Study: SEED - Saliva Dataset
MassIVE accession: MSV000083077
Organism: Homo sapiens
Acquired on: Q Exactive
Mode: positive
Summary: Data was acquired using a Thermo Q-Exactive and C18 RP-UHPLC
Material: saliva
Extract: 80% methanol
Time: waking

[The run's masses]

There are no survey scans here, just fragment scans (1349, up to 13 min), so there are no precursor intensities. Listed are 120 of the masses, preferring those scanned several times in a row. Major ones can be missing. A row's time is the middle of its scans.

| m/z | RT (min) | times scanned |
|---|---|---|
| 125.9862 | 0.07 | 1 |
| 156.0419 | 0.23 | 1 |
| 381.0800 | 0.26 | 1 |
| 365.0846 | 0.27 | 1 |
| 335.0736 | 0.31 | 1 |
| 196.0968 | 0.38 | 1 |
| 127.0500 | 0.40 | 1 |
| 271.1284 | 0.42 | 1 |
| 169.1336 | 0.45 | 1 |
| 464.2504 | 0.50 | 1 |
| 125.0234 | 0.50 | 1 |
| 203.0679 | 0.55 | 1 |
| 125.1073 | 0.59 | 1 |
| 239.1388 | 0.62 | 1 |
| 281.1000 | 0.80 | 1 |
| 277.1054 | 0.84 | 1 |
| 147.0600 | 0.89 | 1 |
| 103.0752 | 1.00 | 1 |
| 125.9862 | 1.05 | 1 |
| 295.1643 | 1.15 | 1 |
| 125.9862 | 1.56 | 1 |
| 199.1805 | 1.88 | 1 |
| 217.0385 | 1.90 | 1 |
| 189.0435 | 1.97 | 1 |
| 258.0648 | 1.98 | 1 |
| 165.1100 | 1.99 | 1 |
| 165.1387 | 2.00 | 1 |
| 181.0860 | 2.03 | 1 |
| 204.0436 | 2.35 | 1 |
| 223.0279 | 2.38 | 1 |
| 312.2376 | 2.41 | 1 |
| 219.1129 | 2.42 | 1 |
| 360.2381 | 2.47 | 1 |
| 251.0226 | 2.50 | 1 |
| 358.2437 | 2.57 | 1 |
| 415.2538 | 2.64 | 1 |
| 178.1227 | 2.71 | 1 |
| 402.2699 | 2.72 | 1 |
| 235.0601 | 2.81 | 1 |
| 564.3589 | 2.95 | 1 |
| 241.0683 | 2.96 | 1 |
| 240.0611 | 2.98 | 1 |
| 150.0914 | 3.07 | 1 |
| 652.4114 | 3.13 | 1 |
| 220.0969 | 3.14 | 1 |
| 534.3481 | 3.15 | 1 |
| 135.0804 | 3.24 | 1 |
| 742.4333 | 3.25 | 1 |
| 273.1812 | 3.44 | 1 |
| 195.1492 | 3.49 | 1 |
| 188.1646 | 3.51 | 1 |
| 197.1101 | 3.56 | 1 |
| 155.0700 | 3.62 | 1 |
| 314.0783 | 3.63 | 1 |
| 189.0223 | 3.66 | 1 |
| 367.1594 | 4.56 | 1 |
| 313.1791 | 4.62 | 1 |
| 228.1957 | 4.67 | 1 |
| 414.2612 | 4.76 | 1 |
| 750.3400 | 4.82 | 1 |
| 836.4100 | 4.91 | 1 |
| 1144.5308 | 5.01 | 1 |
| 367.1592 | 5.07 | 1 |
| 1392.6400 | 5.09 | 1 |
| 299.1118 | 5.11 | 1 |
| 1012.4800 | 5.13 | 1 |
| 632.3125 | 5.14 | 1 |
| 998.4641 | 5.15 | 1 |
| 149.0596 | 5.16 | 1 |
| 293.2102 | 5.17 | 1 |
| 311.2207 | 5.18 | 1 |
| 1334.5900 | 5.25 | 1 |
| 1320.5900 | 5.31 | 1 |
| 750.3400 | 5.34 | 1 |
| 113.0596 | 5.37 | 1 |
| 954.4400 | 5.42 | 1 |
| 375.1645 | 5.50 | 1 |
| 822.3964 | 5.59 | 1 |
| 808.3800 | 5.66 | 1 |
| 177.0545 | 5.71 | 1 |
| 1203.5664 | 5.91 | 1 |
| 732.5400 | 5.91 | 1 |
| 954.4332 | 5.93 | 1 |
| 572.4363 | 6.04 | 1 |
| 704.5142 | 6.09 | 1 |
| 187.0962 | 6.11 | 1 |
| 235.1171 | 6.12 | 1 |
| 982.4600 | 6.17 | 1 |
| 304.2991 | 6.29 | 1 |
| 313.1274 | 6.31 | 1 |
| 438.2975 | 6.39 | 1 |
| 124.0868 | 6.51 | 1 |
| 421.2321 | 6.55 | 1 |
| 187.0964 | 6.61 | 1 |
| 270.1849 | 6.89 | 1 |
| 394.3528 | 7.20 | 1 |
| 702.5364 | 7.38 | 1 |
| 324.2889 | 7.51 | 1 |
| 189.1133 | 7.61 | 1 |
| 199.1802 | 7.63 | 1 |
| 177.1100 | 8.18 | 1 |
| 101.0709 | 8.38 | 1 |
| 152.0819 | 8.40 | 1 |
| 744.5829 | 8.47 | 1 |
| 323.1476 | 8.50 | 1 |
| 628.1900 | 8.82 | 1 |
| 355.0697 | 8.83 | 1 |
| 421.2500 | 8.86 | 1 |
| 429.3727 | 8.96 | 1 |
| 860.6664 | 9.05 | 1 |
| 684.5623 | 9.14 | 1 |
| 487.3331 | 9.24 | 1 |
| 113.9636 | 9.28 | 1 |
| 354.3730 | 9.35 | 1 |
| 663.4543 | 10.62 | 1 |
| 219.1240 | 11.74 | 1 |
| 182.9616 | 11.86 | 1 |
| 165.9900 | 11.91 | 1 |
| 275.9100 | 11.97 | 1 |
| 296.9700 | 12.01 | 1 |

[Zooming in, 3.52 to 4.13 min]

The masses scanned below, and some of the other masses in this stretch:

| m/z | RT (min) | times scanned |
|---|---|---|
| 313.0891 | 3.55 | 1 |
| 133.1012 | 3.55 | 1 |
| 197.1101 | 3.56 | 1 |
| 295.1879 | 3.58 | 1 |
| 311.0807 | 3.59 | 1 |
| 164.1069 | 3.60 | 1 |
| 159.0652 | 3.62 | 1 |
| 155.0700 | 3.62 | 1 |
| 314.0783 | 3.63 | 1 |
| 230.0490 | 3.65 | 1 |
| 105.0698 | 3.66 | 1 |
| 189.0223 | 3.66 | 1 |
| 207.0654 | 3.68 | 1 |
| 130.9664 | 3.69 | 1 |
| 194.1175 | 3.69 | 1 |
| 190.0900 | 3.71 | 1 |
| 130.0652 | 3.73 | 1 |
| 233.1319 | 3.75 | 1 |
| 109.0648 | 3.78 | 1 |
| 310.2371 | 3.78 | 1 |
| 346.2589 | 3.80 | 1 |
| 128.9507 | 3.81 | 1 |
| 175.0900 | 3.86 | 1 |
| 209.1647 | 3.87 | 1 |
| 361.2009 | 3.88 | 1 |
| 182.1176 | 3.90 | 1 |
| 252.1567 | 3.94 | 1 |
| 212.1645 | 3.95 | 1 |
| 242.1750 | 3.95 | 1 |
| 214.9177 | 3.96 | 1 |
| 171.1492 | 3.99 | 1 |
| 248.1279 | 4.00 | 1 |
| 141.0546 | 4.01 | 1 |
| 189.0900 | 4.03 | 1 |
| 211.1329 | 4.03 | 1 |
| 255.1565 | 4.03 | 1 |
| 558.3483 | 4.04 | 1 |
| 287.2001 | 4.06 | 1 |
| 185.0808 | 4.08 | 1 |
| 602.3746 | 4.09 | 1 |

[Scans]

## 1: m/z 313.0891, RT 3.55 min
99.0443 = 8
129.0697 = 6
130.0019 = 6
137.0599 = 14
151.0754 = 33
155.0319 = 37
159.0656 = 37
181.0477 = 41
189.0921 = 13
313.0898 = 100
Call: Assigned product ions: 181.0477 C7H10NaO4+, 159.0656 C7H11O4+. Likely formula C12H18O8 ([M+Na]+, ion C12H18NaO8+).
Ranked candidates for C12H18O8 [M+Na]+:
  0.19 COC(=O)CCC(=O)OCCOC(=O)CCC(=O)OC
  0.18 2-(2-acetyloxypropanoyloxy)ethyl 2-acetyloxypropanoate, CC(=O)OC(C)C(=O)OCCOC(=O)C(C)OC(C)=O
  0.11 2,3-diacetyloxypropyl 2-acetyloxypropanoate, CC(=O)OCC(COC(=O)C(C)OC(C)=O)OC(C)=O
  0.07 5-[2-(4-carboxybutanoyloxy)ethoxy]-5-oxopentanoic acid, O=C(O)CCCC(=O)OCCOC(=O)CCCC(=O)O
  0.04 2-(3-acetyloxypropanoyloxy)ethyl 3-acetyloxypropanoate, CC(=O)OCCC(=O)OCCOC(=O)CCOC(C)=O
  0.41 none of these

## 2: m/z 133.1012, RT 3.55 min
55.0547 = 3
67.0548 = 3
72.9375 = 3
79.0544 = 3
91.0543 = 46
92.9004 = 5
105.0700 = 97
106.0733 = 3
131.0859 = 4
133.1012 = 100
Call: The ion is C10H13+.

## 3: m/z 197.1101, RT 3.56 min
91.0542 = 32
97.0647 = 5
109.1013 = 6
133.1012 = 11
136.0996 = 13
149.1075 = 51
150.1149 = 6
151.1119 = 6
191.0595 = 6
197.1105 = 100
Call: Losses from the precursor: CH4S to 149.1075. Fragments with one fitting formula: 149.1075 C9H13N2+, 133.1012 C10H13+, 109.1013 C8H13+, 91.0542 C7H7+. Candidate ion formulas, none certain: C10H17N2S+ 0.22. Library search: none.

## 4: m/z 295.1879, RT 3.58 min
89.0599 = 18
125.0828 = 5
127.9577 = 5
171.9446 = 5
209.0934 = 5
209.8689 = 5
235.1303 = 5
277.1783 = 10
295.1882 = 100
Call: Losses from the precursor: H2O to 277.1783. Ion formula probably C15H28NaO4+. Another ion of the same compound would help confirm this.

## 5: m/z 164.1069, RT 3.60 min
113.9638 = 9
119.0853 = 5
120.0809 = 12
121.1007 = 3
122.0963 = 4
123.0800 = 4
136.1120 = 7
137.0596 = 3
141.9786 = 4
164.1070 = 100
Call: The ion is C10H14NO+.
Ranked candidates for C10H13NO [M+H]+:
  0.04 2a,3,5,6,7,8-hexahydro-2H-cyclobuta[c]indol-1-one, O=C1CC2CN=C3CCCCC132
  0.04 N-(3,5-dimethylcyclohepta-1,3,6-trien-1-yl)formamide, CC1=CC(C)C=CC(NC=O)=C1
  0.03 N-(6-methyl-3-tricyclo[5.1.0.01,3]oct-6-enyl)formamide, CC1=C2CC23CC3(NC=O)CC1
  0.89 none of these

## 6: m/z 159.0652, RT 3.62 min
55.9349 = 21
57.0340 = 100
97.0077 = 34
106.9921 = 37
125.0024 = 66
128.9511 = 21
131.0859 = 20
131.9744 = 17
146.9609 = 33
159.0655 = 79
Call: Ion formula probably C7H11O4+. This scan alone may not settle the call.

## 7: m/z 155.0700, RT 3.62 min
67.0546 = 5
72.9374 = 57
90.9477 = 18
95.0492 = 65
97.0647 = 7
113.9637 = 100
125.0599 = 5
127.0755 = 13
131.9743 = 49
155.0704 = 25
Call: Losses from the precursor: CO to 127.0755, C2H4O2 to 95.0492. The ion is C8H11O3+. Some main peaks are unassigned, so the spectrum may be mixed.

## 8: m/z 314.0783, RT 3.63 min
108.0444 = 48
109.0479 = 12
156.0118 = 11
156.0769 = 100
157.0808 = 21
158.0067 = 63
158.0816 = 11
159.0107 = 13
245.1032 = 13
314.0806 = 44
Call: Fragments with one fitting formula: 158.0816 C7H12NO3+, 156.0769 C6H10N3O2+, 108.0444 C6H6NO+. No formula scored well. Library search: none.

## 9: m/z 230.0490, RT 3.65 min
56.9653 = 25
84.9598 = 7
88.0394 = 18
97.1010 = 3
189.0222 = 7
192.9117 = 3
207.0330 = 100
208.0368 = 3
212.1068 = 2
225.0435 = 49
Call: Likely siloxane background ion.

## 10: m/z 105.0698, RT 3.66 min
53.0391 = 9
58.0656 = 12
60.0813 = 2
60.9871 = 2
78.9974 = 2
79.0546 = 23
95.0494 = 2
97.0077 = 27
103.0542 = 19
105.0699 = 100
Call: Assigned product ions: 79.0546 C6H7+, 53.0391 C4H5+. The ion is C8H9+.

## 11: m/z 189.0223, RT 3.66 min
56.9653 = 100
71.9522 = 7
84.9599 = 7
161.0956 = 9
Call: Likely inorganic or metal-containing ion. This scan alone may not settle the call.

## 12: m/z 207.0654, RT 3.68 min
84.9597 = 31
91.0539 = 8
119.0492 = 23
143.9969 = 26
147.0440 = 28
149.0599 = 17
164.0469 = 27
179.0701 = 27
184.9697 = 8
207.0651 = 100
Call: Losses from the precursor: CO to 179.0701, C2H4O2 to 147.0440. Peaks explained: 179.0701 C10H11O3+, 147.0440 C9H7O2+, 119.0492 C8H7O+. Ion formula probably C11H11O4+.

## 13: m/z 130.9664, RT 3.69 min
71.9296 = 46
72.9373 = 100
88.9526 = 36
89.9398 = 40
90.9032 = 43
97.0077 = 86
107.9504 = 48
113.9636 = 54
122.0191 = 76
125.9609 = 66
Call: Probably not a sample metabolite as such: iron adduct ion, FeC2H5NO2+.

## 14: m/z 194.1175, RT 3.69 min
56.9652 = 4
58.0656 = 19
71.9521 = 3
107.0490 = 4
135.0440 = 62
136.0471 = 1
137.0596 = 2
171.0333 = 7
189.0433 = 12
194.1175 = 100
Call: Losses from the precursor: C3H9N to 135.0440. Assigned ions: 135.0440 C8H7O2+, 58.0656 C3H8N+. [M]+ of C11H16NO2; best candidate, uncertain: (4-carboxyphenyl)methyl-trimethylazanium, C[N+](C)(C)Cc1ccc(C(=O)O)cc1.
Ranked candidates for C11H16NO2 [M]+:
  0.55 (4-carboxyphenyl)methyl-trimethylazanium, C[N+](C)(C)Cc1ccc(C(=O)O)cc1
  0.06 (3-carboxyphenyl)methyl-trimethylazanium, C[N+](C)(C)Cc1cccc(C(=O)O)c1
  0.39 none of these

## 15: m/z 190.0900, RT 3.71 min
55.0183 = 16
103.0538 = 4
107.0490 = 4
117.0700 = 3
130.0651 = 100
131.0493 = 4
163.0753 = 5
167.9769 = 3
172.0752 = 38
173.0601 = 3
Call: Fragments with one fitting formula: 55.0183 C3H3O+. No formula scored well. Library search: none.

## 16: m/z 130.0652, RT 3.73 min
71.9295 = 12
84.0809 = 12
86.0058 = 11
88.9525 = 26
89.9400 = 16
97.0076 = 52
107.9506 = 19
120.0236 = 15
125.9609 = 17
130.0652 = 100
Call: Ion formula probably C9H8N+. Some main peaks are unassigned, so the spectrum may be mixed.

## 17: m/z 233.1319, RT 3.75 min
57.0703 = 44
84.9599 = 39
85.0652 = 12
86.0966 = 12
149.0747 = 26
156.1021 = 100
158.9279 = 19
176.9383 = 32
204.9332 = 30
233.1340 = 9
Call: Likely formula C10H20N2O2S ([M+H]+, ion C10H21N2O2S+).
Ranked candidates for C10H20N2O2S [M+H]+:
  0.15 CCC(C)C(=O)NCCC(=O)NCCS (in silico)
  0.85 none of these

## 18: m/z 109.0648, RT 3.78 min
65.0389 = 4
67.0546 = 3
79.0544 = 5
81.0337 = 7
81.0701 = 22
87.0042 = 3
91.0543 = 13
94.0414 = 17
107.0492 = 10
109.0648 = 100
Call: Fragment formulas: 91.0543 C7H7+, 81.0701 C6H9+, 81.0337 C5H5O+, 79.0544 C6H7+. Likely formula C7H8O ([M+H]+, ion C7H9O+).
Ranked candidates for C7H8O [M+H]+:
  0.19 p-cresol, Cc1ccc(O)cc1
  0.10 O-Cresol, Cc1ccccc1O
  0.05 Cc1cccc(O)c1
  0.04 Benzyl alcohol, OCc1ccccc1
  0.62 none of these

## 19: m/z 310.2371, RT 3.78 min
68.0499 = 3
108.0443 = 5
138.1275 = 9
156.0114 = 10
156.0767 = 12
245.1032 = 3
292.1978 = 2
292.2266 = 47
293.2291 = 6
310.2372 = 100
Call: Losses from the precursor: H2O to 292.2266. Ion formula probably C18H32NO3+. Another ion of the same compound would help confirm this.

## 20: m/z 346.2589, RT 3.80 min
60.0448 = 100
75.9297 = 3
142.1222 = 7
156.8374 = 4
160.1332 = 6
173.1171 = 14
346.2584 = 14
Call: Ion formula probably C18H36NO5+. This scan alone may not settle the call.

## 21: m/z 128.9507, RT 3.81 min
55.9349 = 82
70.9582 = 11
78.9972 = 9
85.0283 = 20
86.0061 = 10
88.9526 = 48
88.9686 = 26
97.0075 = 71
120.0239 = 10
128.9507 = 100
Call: Likely inorganic or metal-containing ion.

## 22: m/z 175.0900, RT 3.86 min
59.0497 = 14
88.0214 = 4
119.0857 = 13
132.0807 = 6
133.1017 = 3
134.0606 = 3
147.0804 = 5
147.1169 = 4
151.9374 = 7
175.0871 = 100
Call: Fragments with one fitting formula: 59.0497 C3H7O+. No formula scored well. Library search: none.

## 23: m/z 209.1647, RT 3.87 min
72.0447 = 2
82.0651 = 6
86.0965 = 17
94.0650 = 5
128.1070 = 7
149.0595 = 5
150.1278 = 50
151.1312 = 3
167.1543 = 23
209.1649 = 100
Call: Fragments: 167.1543 C10H19N2+, 150.1278 C10H16N+, 128.1070 C7H14NO+, 86.0965 C5H12N+. Likely formula C12H20N2O ([M+H]+, ion C12H21N2O+).

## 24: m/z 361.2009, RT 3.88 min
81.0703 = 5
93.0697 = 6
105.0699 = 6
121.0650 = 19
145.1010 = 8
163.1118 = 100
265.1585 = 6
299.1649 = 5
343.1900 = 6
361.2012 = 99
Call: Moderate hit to Cortisone, CC12CCC(=O)C=C1CCC1C2C(=O)CC2(C)C1CCC2(O)C(=O)CO; C21H28O5 as [M+H]+. The formula is firmer than the structure.

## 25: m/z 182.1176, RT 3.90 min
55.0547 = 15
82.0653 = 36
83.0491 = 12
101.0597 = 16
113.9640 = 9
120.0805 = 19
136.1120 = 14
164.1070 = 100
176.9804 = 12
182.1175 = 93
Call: Likely formula C10H15NO2 ([M+H]+, ion C10H16NO2+).
Ranked candidates for C10H15NO2 [M+H]+:
  0.06 Cc1cccn1CCCCC(=O)O (in silico)
  0.05 5-(3-methyl-1H-pyrrol-2-yl)pentanoic acid, Cc1cc[nH]c1CCCCC(=O)O
  0.05 5-(3-methylpyrrol-1-yl)pentanoic acid, Cc1ccn(CCCCC(=O)O)c1
  0.84 none of these

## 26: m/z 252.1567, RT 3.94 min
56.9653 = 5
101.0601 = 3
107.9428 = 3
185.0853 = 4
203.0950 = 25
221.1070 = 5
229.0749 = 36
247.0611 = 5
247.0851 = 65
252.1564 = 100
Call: The ion is C12H23NNaO3+. Another ion of the same compound would help confirm this. Some main peaks are unassigned, so the spectrum may be mixed.

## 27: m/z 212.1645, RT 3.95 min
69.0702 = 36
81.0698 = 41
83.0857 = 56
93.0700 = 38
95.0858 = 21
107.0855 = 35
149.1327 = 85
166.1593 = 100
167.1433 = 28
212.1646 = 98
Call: The ion is C12H22NO2+.

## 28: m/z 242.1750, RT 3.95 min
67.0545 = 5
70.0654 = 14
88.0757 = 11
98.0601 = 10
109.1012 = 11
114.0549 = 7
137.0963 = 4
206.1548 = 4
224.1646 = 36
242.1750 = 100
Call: The ion is C13H24NO3+.

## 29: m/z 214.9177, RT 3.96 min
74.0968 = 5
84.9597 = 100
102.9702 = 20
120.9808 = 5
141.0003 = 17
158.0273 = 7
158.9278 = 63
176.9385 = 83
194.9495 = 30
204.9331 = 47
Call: Likely inorganic or metal-containing ion.

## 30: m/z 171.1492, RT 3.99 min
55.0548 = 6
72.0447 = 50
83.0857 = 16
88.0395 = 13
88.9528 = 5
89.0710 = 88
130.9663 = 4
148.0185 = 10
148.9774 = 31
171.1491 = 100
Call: [M+H]+ of C9H18N2O; best candidate, uncertain: 3-Cyclohexyl-1,1-dimethylurea, CN(C)C(=O)NC1CCCCC1. This scan alone may not settle the call.
Ranked candidates for C9H18N2O [M+H]+:
  0.69 3-Cyclohexyl-1,1-dimethylurea, CN(C)C(=O)NC1CCCCC1
  0.31 none of these

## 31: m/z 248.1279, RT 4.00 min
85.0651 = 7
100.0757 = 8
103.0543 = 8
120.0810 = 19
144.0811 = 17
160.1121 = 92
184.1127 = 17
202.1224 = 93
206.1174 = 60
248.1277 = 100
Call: Likely formula C14H17NO3 ([M+H]+, ion C14H18NO3+). Class: Carboxylic acids and derivatives.
Ranked candidates for C14H17NO3 [M+H]+:
  0.44 2-(4-oxopent-2-en-2-ylamino)-3-phenylpropanoic acid, CC(=O)C=C(C)NC(Cc1ccccc1)C(=O)O
  0.56 none of these

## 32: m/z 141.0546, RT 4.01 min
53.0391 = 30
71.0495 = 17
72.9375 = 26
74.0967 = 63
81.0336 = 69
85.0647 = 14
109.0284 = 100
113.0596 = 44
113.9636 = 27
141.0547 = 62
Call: Losses from the precursor: CO to 113.0596, CH4O to 109.0284, C2H4O2 to 81.0336. Likely formula C7H8O3 ([M+H]+, ion C7H9O3+).

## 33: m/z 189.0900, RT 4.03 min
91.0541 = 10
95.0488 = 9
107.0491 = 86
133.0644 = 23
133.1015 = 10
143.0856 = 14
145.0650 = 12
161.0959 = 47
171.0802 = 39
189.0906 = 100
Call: Peaks explained: 171.0802 C12H11O+, 161.0959 C11H13O+, 133.0644 C9H9O+, 107.0491 C7H7O+. The ion is C12H13O2+.

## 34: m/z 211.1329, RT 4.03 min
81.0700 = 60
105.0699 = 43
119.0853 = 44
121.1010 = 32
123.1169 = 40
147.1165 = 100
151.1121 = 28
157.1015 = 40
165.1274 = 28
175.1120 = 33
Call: Losses from the precursor: 2 H2O to 175.1120, 3 H2O to 157.1015, C2H4O2 to 151.1121, CH2O2 + H2O to 147.1165. A weak lead: FA 12:2;O2, C12H20O4, [M+H-H2O]+.

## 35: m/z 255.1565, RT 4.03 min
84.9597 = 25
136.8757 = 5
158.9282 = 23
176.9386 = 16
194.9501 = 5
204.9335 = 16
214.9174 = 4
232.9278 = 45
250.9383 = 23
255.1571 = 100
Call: Likely inorganic or metal-containing ion.

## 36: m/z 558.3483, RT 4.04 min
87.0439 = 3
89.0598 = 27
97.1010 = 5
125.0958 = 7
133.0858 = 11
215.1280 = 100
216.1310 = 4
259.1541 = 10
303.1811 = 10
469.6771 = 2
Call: Likely formula C25H48O12 ([M+NH4]+, ion C25H52NO12+).
Ranked candidates for C25H48O12 [M+NH4]+:
  0.13 O=C(O)CCCCCCCC(=O)OCCOCCOCCOCCOCCOCCOCCOCCO (in silico)
  0.09 O=C(CCCCCCCC(=O)OCCOCCOCCOCCO)OCCOCCOCCOCCO (in silico)
  0.78 none of these

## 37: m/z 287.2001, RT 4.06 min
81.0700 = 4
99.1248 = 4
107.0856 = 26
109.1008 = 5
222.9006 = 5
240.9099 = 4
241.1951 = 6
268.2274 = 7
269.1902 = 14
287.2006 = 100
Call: The ion is C19H27O2+.

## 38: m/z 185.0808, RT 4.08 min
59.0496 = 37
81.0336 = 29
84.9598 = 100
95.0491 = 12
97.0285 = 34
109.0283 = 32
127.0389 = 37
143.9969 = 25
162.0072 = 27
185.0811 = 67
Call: Assigned product ions: 127.0389 C6H7O3+, 97.0285 C5H5O2+, 59.0496 C3H7O+. The ion is C9H13O4+.

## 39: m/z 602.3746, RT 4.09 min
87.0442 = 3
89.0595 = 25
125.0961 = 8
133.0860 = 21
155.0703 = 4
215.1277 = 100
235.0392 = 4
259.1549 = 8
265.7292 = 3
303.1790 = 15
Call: Likely formula C27H52O13 ([M+NH4]+, ion C27H56NO13+).
Ranked candidates for C27H52O13 [M+NH4]+:
  0.15 O=C(O)CCCCCCCC(=O)OCCOCCOCCOCCOCCOCCOCCOCCOCCO (in silico)
  0.07 O=C(CCCCCCCC(=O)OCCOCCOCCOCCOCCO)OCCOCCOCCOCCO (in silico)
  0.78 none of these

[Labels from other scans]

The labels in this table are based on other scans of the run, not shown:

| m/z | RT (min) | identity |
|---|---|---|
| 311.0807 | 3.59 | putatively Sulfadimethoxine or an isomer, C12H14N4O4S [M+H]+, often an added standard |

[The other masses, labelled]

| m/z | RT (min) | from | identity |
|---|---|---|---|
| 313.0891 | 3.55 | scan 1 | probably C12H18O8 [M+Na]+ |
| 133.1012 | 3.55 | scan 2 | C10H13+ |
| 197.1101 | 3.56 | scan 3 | unknown |
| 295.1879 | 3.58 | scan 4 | tentatively C15H28NaO4+ |
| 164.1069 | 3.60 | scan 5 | C10H14NO+ |
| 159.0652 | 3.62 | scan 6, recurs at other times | tentatively C7H11O4+ (perhaps background, or a peak's tail) |
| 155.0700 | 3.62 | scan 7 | probably C8H11O3+ (the spectrum may be mixed) |
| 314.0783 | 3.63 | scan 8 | unknown |
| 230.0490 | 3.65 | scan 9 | probably a siloxane background ion |
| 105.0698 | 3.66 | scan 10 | probably C8H9+ |
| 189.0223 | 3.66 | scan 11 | probably an inorganic or metal-containing ion |
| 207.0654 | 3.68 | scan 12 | tentatively C11H11O4+ |
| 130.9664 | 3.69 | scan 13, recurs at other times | probably an iron adduct ion (perhaps background, or a peak's tail) |
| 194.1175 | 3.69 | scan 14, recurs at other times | tentatively (4-carboxyphenyl)methyl-trimethylazanium, C11H16NO2 [M]+, usually a lab contaminant (perhaps background, or a peak's tail) |
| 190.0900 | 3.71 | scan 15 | unknown |
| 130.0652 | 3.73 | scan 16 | tentatively C9H8N+ (the spectrum may be mixed) |
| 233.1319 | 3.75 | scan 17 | probably C10H20N2O2S [M+H]+ |
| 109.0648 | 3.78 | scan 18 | probably C7H8O [M+H]+ |
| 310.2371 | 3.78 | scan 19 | tentatively C18H32NO3+ |
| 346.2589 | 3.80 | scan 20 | tentatively C18H36NO5+ |
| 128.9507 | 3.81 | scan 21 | probably an inorganic or metal-containing ion |
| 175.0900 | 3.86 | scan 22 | unknown |
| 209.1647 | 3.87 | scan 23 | probably C12H20N2O [M+H]+ |
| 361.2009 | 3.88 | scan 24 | tentatively Cortisone or an isomer, C21H28O5 [M+H]+ |
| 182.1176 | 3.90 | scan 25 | probably C10H15NO2 [M+H]+ |
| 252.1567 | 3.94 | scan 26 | probably C12H23NNaO3+ (the spectrum may be mixed) |
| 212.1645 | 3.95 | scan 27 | C12H22NO2+ |
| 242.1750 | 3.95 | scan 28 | C13H24NO3+ |
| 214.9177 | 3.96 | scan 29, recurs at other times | probably an inorganic or metal-containing ion (perhaps background, or a peak's tail) |
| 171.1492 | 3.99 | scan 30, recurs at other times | tentatively 3-Cyclohexyl-1,1-dimethylurea, C9H18N2O [M+H]+ (perhaps background, or a peak's tail) |
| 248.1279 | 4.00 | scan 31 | probably C14H17NO3 [M+H]+ |
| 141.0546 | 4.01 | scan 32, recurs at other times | probably C7H8O3 [M+H]+ (perhaps background, or a peak's tail) |
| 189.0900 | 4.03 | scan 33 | C12H13O2+ |
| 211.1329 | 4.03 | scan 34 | tentatively FA 12:2;O2, C12H20O4 [M+H-H2O]+ |
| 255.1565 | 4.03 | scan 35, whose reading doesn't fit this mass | unknown |
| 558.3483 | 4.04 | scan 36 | probably C25H48O12 [M+NH4]+ |
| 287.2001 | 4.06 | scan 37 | C19H27O2+ |
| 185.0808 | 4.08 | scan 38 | C9H13O4+ |
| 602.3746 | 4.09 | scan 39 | probably C27H52O13 [M+NH4]+ |